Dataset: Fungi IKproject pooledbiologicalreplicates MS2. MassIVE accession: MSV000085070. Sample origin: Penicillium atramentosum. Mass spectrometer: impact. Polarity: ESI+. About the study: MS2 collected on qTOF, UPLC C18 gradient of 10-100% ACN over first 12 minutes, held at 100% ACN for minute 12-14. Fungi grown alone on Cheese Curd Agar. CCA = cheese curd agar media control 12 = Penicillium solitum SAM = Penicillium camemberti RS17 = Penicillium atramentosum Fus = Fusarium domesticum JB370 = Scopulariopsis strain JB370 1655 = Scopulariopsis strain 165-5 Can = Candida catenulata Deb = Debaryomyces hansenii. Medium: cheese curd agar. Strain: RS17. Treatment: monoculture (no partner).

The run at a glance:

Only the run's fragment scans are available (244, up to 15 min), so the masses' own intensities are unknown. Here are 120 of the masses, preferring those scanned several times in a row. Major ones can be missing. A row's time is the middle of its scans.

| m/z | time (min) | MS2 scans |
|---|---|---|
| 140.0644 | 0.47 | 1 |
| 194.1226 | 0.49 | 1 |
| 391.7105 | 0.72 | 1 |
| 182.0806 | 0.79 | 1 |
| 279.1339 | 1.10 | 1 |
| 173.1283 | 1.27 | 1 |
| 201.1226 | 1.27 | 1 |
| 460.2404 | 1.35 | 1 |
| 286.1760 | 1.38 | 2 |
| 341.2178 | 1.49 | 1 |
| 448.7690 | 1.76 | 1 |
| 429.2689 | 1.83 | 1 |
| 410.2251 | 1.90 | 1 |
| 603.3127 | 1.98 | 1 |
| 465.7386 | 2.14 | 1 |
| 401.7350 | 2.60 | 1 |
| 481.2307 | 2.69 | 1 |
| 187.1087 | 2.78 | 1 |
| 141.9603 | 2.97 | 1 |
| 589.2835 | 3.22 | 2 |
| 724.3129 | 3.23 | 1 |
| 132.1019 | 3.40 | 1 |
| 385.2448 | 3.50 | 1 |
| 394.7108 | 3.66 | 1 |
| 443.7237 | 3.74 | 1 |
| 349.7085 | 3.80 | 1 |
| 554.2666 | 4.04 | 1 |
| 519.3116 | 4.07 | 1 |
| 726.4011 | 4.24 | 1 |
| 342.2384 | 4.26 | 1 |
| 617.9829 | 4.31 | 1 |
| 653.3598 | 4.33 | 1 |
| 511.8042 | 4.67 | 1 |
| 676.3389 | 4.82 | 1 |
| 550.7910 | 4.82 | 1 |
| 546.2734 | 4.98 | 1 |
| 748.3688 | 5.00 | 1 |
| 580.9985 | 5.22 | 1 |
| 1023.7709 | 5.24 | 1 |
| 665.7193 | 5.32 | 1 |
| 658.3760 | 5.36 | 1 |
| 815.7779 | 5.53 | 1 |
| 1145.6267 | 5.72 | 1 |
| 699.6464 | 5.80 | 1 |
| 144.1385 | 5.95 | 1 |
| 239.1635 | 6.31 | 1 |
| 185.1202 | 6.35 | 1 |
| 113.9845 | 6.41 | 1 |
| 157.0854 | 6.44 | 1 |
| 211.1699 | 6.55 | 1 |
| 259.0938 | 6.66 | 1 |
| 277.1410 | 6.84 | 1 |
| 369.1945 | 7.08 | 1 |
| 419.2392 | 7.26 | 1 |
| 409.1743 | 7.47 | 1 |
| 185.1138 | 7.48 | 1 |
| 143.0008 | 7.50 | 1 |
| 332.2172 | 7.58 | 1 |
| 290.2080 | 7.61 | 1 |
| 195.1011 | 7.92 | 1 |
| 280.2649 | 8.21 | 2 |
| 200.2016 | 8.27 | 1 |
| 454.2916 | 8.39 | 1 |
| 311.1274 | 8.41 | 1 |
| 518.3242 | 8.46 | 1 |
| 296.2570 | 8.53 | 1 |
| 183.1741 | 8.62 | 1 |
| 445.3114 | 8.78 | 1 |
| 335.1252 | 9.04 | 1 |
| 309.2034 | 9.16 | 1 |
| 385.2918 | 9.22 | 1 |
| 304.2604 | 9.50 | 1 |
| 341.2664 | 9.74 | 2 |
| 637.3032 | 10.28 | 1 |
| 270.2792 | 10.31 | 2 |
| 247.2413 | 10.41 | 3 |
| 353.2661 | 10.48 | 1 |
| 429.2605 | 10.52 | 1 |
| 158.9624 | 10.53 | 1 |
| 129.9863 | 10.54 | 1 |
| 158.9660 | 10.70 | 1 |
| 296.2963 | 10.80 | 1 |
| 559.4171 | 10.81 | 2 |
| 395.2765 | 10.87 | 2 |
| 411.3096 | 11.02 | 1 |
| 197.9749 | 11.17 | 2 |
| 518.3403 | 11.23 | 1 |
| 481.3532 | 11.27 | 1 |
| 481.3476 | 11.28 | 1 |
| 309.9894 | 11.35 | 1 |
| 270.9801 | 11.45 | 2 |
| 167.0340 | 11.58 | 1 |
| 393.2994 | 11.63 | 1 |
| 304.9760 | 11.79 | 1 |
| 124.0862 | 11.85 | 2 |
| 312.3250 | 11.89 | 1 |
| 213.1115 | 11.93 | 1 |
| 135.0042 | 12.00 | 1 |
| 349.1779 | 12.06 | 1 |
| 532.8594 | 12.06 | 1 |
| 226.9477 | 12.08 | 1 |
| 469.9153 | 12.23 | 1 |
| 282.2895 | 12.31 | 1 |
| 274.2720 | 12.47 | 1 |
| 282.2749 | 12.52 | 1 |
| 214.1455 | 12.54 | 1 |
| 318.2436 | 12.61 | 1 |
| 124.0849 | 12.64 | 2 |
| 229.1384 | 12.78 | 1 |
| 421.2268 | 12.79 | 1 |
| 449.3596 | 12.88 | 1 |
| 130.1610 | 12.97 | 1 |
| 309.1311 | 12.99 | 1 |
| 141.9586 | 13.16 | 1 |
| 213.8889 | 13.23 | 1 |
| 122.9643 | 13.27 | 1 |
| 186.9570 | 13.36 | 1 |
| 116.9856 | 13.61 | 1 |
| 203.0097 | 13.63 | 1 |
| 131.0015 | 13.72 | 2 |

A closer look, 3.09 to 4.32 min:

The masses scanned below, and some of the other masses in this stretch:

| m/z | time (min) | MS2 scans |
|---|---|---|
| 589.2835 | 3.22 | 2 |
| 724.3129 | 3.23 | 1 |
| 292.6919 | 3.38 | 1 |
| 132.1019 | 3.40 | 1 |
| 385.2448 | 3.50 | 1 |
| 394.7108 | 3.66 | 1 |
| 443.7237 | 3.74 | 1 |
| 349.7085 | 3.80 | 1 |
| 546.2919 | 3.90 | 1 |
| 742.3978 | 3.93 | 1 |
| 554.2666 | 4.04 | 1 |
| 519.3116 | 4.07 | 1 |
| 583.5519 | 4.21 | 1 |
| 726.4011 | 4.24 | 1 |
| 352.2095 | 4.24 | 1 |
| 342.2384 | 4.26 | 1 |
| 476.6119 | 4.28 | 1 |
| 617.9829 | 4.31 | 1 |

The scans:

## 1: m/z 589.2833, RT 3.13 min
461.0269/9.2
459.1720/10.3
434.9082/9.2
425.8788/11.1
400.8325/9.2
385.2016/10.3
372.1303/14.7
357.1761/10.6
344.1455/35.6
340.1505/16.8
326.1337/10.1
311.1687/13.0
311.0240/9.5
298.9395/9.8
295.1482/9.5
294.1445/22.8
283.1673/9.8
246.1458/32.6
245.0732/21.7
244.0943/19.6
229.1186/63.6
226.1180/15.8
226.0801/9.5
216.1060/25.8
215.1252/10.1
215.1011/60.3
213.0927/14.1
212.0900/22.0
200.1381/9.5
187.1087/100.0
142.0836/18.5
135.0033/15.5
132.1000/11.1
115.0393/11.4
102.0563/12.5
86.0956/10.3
Ion formula probably C24H41N6O11+.
Peak formulas, by exact mass:
- 459.1720: C18H27N4O10+
- 372.1303: C16H22NO9+
- 344.1455: C14H22N3O7+
- 340.1505: C15H22N3O6+
- 311.1687: C9H23N6O6+
- 246.1458: C10H20N3O4+
- 244.0943: C9H14N3O5+
- 215.1252: C7H15N6O2+
- 215.1011: C7H13N5O3+•
- 213.0927: C14H13O2+
- 187.1087: C8H15N2O3+
- 135.0033: C2H3N2O5+
- 115.0393: C5H7O3+
- 102.0563: C4H8NO2+
- 86.0956: C5H12N+

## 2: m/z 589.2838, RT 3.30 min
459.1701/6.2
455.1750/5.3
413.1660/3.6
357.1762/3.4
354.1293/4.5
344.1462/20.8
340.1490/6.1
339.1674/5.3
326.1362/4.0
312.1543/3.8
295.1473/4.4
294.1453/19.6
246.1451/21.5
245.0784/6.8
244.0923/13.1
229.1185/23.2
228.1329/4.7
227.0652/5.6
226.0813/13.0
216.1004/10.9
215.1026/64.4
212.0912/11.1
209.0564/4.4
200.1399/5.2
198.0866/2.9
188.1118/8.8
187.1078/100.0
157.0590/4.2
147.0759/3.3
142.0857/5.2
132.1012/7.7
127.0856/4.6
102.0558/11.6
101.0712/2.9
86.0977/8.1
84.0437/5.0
C24H41N6O11+; most likely C24H40N6O11 as [M+H]+. No structure assigned.
Peak formulas, by exact mass:
- 455.1750: C14H27N6O11+
- 344.1462: C14H22N3O7+
- 326.1362: C14H20N3O6+
- 294.1453: C14H20N3O4+
- 246.1451: C10H20N3O4+
- 229.1185: C10H17N2O4+
- 215.1026: C9H15N2O4+
- 200.1399: C9H18N3O2+
- 187.1078: C8H15N2O3+
- 102.0558: C4H8NO2+
- 86.0977: C5H12N+
Structure candidates for C24H40N6O11 [M+H]+, most likely first:
- CC(C)CC(NC(=O)C(CC(N)=O)NC(=O)C(CCC(=O)O)NC(=O)C(NC(=O)C(N)CC(=O)O)C(C)C)C(=O)O (in silico) 0.07
- CCC(C)C(NC(=O)C(CC(N)=O)NC(=O)C(CCC(=O)O)NC(=O)C(NC(=O)C(N)CC(=O)O)C(C)C)C(=O)O (in silico) 0.04
- other 0.89

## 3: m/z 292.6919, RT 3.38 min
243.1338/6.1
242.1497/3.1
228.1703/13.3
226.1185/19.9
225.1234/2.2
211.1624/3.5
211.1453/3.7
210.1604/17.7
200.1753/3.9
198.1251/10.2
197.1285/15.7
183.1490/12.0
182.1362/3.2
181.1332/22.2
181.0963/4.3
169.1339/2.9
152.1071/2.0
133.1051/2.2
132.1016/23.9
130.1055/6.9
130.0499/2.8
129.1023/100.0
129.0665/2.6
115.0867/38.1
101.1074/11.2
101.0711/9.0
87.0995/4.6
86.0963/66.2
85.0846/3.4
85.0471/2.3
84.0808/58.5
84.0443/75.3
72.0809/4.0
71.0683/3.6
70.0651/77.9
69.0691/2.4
Fragments with one fitting formula: 86.0963 C5H12N+, 84.0808 C5H10N+, 84.0443 C4H6NO+, 70.0651 C4H8N+. Possible markers: 86.0963 (leucine or isoleucine immonium), 84.0808 (lysine or pipecolate immonium), 84.0443 (glutamate or glutamine fragment). Formula: undetermined. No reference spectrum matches.

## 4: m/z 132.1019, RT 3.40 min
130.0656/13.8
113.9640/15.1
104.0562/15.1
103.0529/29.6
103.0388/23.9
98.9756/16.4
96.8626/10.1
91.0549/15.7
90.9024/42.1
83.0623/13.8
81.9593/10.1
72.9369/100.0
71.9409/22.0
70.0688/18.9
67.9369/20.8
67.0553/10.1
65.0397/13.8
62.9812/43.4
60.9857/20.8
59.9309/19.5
Ion formula C6H14NO2+; adduct and structure open. Much of the strong signal is not assigned to this ion.

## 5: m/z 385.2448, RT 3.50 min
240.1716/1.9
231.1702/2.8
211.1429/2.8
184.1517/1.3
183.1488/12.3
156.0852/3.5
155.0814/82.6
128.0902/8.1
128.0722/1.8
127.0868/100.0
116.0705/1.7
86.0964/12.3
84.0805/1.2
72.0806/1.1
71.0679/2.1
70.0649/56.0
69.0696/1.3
C18H33N4O5+; most likely C18H32N4O5 as [M+H]+. No structure assigned.
Peak formulas, by exact mass:
- 183.1488: C10H19N2O+
- 155.0814: C7H11N2O2+
- 127.0868: C6H11N2O+
- 86.0964: C5H12N+
- 70.0649: C4H8N+
Structure candidates for C18H32N4O5 [M+H]+, most likely first:
- CCC(C)C(NC(=O)C1CCCN1C(=O)CN)C(=O)NC(C(=O)O)C(C)C (in silico) 0.13
- CC(C)CC(NC(=O)C1CCCN1C(=O)CN)C(=O)NC(C(=O)O)C(C)C (in silico) 0.03
- other 0.84

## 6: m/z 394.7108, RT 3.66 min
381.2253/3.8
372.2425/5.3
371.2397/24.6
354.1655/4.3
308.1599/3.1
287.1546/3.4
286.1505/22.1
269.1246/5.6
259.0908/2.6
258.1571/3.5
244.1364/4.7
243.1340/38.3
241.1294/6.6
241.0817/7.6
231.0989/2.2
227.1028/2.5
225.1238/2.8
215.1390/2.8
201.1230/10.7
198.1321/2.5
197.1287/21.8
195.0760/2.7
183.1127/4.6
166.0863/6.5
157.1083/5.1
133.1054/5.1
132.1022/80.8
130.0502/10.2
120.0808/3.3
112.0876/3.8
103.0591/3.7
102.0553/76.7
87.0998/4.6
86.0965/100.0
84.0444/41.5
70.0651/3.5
Fragments with one fitting formula: 130.0502 C5H8NO3+, 102.0553 C4H8NO2+, 86.0965 C5H12N+, 84.0444 C4H6NO+. Possible markers: 86.0965 (leucine or isoleucine immonium), 84.0444 (glutamate or glutamine fragment). Formula: undetermined. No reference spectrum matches.

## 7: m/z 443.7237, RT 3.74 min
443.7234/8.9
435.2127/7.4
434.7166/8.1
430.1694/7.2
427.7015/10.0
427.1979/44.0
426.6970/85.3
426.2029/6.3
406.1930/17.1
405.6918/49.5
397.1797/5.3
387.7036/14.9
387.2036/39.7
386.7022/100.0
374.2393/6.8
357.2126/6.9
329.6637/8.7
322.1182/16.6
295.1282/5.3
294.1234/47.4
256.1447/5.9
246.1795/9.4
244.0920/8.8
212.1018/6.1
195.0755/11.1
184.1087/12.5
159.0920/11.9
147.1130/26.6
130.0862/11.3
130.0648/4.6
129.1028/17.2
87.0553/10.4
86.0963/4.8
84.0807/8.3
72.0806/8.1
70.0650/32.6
Losses from the precursor: NH3 to 426.6970. Fragments with one fitting formula: 159.0920 C10H11N2+, 147.1130 C6H15N2O2+, 87.0553 C3H7N2O+, 84.0807 C5H10N+, 72.0806 C4H10N+, 70.0650 C4H8N+. Possible markers: 70.0650 (proline immonium). Formula: undetermined. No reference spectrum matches.

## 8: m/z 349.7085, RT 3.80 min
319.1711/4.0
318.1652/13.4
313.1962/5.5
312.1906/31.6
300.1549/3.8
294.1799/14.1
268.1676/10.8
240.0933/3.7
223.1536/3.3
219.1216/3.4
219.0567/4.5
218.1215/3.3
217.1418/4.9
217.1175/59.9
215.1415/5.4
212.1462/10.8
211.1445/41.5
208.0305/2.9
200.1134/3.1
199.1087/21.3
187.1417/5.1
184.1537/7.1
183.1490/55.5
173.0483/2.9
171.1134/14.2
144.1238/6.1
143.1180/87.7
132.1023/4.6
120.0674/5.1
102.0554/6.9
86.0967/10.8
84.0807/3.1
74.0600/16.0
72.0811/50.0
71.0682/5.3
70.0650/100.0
Fragments with one fitting formula: 102.0554 C4H8NO2+, 86.0967 C5H12N+, 74.0600 C3H8NO+, 72.0811 C4H10N+, 70.0650 C4H8N+. Possible markers: 70.0650 (proline immonium). Formula: undetermined. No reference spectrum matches.

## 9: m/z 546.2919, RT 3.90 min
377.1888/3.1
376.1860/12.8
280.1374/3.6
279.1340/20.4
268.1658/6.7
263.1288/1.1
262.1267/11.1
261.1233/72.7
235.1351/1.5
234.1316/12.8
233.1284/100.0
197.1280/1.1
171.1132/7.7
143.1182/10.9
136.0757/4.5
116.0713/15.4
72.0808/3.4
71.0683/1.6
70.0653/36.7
[M+H]+ of C27H39N5O7; a weak lead is CC(N)C(=O)NC(C(=O)N1CCCC1C(=O)NC(Cc1ccc(O)cc1)C(=O)N1CCCC1C(=O)O)C(C)C or something close to it. Class: Polypeptides.
Peak formulas, by exact mass:
- 279.1340: C14H19N2O4+
- 268.1658: C13H22N3O3+
- 261.1233: C14H17N2O3+
- 233.1284: C13H17N2O2+
- 171.1132: C8H15N2O2+
- 143.1182: C7H15N2O+
- 136.0757: C8H10NO+
- 116.0713: C5H10NO2+
- 70.0653: C4H8N+

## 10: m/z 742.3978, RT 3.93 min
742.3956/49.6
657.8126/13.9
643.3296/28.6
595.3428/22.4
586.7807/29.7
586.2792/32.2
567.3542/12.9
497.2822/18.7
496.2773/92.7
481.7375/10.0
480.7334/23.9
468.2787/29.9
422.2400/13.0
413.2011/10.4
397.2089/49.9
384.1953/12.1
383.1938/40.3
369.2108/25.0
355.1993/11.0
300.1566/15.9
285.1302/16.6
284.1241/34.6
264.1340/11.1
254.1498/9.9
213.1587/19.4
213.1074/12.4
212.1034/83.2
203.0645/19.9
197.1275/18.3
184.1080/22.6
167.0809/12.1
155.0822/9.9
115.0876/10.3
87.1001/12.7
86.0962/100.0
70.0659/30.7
Ion formula probably C33H56N7O12+.
Peak formulas, by exact mass:
- 742.3956: precursor
- 643.3296: C28H47N6O11+ loss of C5H9NO
- 586.2792: C30H40N3O9+
- 284.1241: C12H18N3O5+
- 254.1498: C12H20N3O3+
- 212.1034: C9H14N3O3+
- 197.1275: C8H15N5O+•
- 184.1080: C8H14N3O2+
- 155.0822: C7H11N2O2+
- 115.0876: C5H11N2O+
- 86.0962: C5H12N+
- 70.0659: C4H8N+
Structure candidates for C33H55N7O12 [M+H]+, most likely first:
- CCC(C)C(NC(=O)C(CCC(=O)O)NC(=O)CNC(=O)C1CCCN1C(=O)C(N)C(C)C)C(=O)NC(C(=O)NC(CCC(=O)O)C(=O)O)C(C)C 0.39
- other 0.61

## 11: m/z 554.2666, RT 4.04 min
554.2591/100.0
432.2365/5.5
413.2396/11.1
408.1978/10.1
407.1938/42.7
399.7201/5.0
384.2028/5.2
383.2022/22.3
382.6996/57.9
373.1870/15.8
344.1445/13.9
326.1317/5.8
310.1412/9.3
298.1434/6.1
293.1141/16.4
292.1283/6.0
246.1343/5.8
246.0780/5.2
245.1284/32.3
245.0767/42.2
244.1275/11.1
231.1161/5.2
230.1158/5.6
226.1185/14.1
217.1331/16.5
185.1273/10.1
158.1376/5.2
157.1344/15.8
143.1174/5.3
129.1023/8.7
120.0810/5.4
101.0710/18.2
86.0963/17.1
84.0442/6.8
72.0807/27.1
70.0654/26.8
Fragments with one fitting formula: 120.0810 C8H10N+, 101.0710 C4H9N2O+, 86.0963 C5H12N+, 72.0807 C4H10N+, 70.0654 C4H8N+. Possible markers: 86.0963 (leucine or isoleucine immonium), 70.0654 (proline immonium). Formula: undetermined. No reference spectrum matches.

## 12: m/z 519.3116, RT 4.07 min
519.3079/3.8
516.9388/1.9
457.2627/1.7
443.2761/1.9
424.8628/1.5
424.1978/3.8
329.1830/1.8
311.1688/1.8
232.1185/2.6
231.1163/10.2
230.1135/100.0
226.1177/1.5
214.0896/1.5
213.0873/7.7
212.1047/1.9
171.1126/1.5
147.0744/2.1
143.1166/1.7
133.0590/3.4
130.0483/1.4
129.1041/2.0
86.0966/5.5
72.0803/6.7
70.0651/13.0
Fragments with one fitting formula: 86.0966 C5H12N+, 72.0803 C4H10N+, 70.0651 C4H8N+. Formula: undetermined. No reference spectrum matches.

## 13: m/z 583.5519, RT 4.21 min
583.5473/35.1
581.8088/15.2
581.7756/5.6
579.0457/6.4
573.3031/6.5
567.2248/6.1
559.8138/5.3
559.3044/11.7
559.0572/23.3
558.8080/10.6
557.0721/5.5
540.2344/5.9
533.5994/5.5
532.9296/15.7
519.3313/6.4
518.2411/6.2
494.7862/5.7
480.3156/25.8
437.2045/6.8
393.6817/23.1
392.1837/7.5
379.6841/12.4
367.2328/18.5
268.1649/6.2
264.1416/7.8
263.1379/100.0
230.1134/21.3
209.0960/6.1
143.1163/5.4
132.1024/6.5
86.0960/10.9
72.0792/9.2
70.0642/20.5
Fragments with one fitting formula: 86.0960 C5H12N+, 70.0642 C4H8N+. Possible markers: 70.0642 (proline immonium). Formula: undetermined. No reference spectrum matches.

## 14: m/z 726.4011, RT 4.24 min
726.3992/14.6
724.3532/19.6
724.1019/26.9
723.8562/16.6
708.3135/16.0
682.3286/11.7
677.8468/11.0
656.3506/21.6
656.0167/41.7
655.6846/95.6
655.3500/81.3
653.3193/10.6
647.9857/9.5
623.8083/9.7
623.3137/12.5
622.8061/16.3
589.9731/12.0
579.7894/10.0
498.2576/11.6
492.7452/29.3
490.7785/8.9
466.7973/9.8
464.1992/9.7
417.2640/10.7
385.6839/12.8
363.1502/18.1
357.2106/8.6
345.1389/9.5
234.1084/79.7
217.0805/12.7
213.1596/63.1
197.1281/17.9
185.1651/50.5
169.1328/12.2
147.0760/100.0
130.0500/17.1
Fragments with one fitting formula: 147.0760 C5H11N2O3+, 130.0500 C5H8NO3+. Formula: undetermined. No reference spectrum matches.

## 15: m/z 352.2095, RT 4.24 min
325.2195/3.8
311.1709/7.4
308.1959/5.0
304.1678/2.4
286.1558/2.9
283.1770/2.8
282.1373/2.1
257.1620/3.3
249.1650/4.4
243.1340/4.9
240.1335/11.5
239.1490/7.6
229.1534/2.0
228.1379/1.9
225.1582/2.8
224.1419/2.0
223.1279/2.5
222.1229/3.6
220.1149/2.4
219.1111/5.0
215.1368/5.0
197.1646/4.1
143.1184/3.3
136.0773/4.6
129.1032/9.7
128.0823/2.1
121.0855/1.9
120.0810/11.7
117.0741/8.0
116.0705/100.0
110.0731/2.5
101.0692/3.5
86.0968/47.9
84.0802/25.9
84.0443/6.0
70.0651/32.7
Fragments with one fitting formula: 120.0810 C8H10N+, 116.0705 C5H10NO2+, 86.0968 C5H12N+, 84.0802 C5H10N+, 84.0443 C4H6NO+, 70.0651 C4H8N+. Possible markers: 86.0968 (leucine or isoleucine immonium), 84.0802 (lysine or pipecolate immonium), 70.0651 (proline immonium). Formula: undetermined. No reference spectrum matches.

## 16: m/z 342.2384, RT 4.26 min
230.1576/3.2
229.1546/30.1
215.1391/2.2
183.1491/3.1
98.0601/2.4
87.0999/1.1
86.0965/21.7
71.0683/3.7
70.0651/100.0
[M+H]+ of C17H31N3O4; a weak lead is diprotin A, CCC(C)C(N)C(=O)N1CCCC1C(=O)NC(C(=O)O)C(C)CC or something close to it.
Peak formulas, by exact mass:
- 229.1546: C11H21N2O3+
- 86.0965: C5H12N+
- 70.0651: C4H8N+

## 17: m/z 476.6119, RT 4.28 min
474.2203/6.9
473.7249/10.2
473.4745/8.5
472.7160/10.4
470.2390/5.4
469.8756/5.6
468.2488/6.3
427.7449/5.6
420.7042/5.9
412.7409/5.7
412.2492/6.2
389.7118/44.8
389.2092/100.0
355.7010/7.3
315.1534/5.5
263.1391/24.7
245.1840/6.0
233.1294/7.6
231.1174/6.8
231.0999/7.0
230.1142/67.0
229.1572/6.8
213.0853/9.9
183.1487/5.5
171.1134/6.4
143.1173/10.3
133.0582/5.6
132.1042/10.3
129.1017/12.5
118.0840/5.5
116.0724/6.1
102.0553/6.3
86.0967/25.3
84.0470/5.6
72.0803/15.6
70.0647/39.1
Fragments with one fitting formula: 102.0553 C4H8NO2+, 86.0967 C5H12N+, 72.0803 C4H10N+, 70.0647 C4H8N+. Possible markers: 86.0967 (leucine or isoleucine immonium), 70.0647 (proline immonium). Formula: undetermined. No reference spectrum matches.

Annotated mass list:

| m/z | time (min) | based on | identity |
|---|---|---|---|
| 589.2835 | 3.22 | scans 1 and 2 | probably C24H40N6O11 [M+H]+ |
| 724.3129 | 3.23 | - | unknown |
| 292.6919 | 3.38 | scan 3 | unknown |
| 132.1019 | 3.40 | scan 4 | probably C6H14NO2+ (the spectrum may be mixed) |
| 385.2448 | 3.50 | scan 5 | probably C18H32N4O5 [M+H]+ |
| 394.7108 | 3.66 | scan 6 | unknown |
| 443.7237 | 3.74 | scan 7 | unknown |
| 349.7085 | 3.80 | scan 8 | unknown |
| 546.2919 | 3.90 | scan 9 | tentatively CC(N)C(=O)NC(C(=O)N1CCCC1C(=O)NC(Cc1ccc(O)cc1)C(=O)N1CCCC1C(=O)O)C(C)C or an isomer, C27H39N5O7 [M+H]+ |
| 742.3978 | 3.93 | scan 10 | tentatively C33H56N7O12+ |
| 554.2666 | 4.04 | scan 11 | unknown |
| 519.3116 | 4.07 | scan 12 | unknown |
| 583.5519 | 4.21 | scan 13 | unknown |
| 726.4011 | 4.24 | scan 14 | unknown |
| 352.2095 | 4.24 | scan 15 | unknown |
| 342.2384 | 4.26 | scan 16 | tentatively diprotin A or an isomer, C17H31N3O4 [M+H]+ |
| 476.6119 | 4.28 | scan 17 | unknown |
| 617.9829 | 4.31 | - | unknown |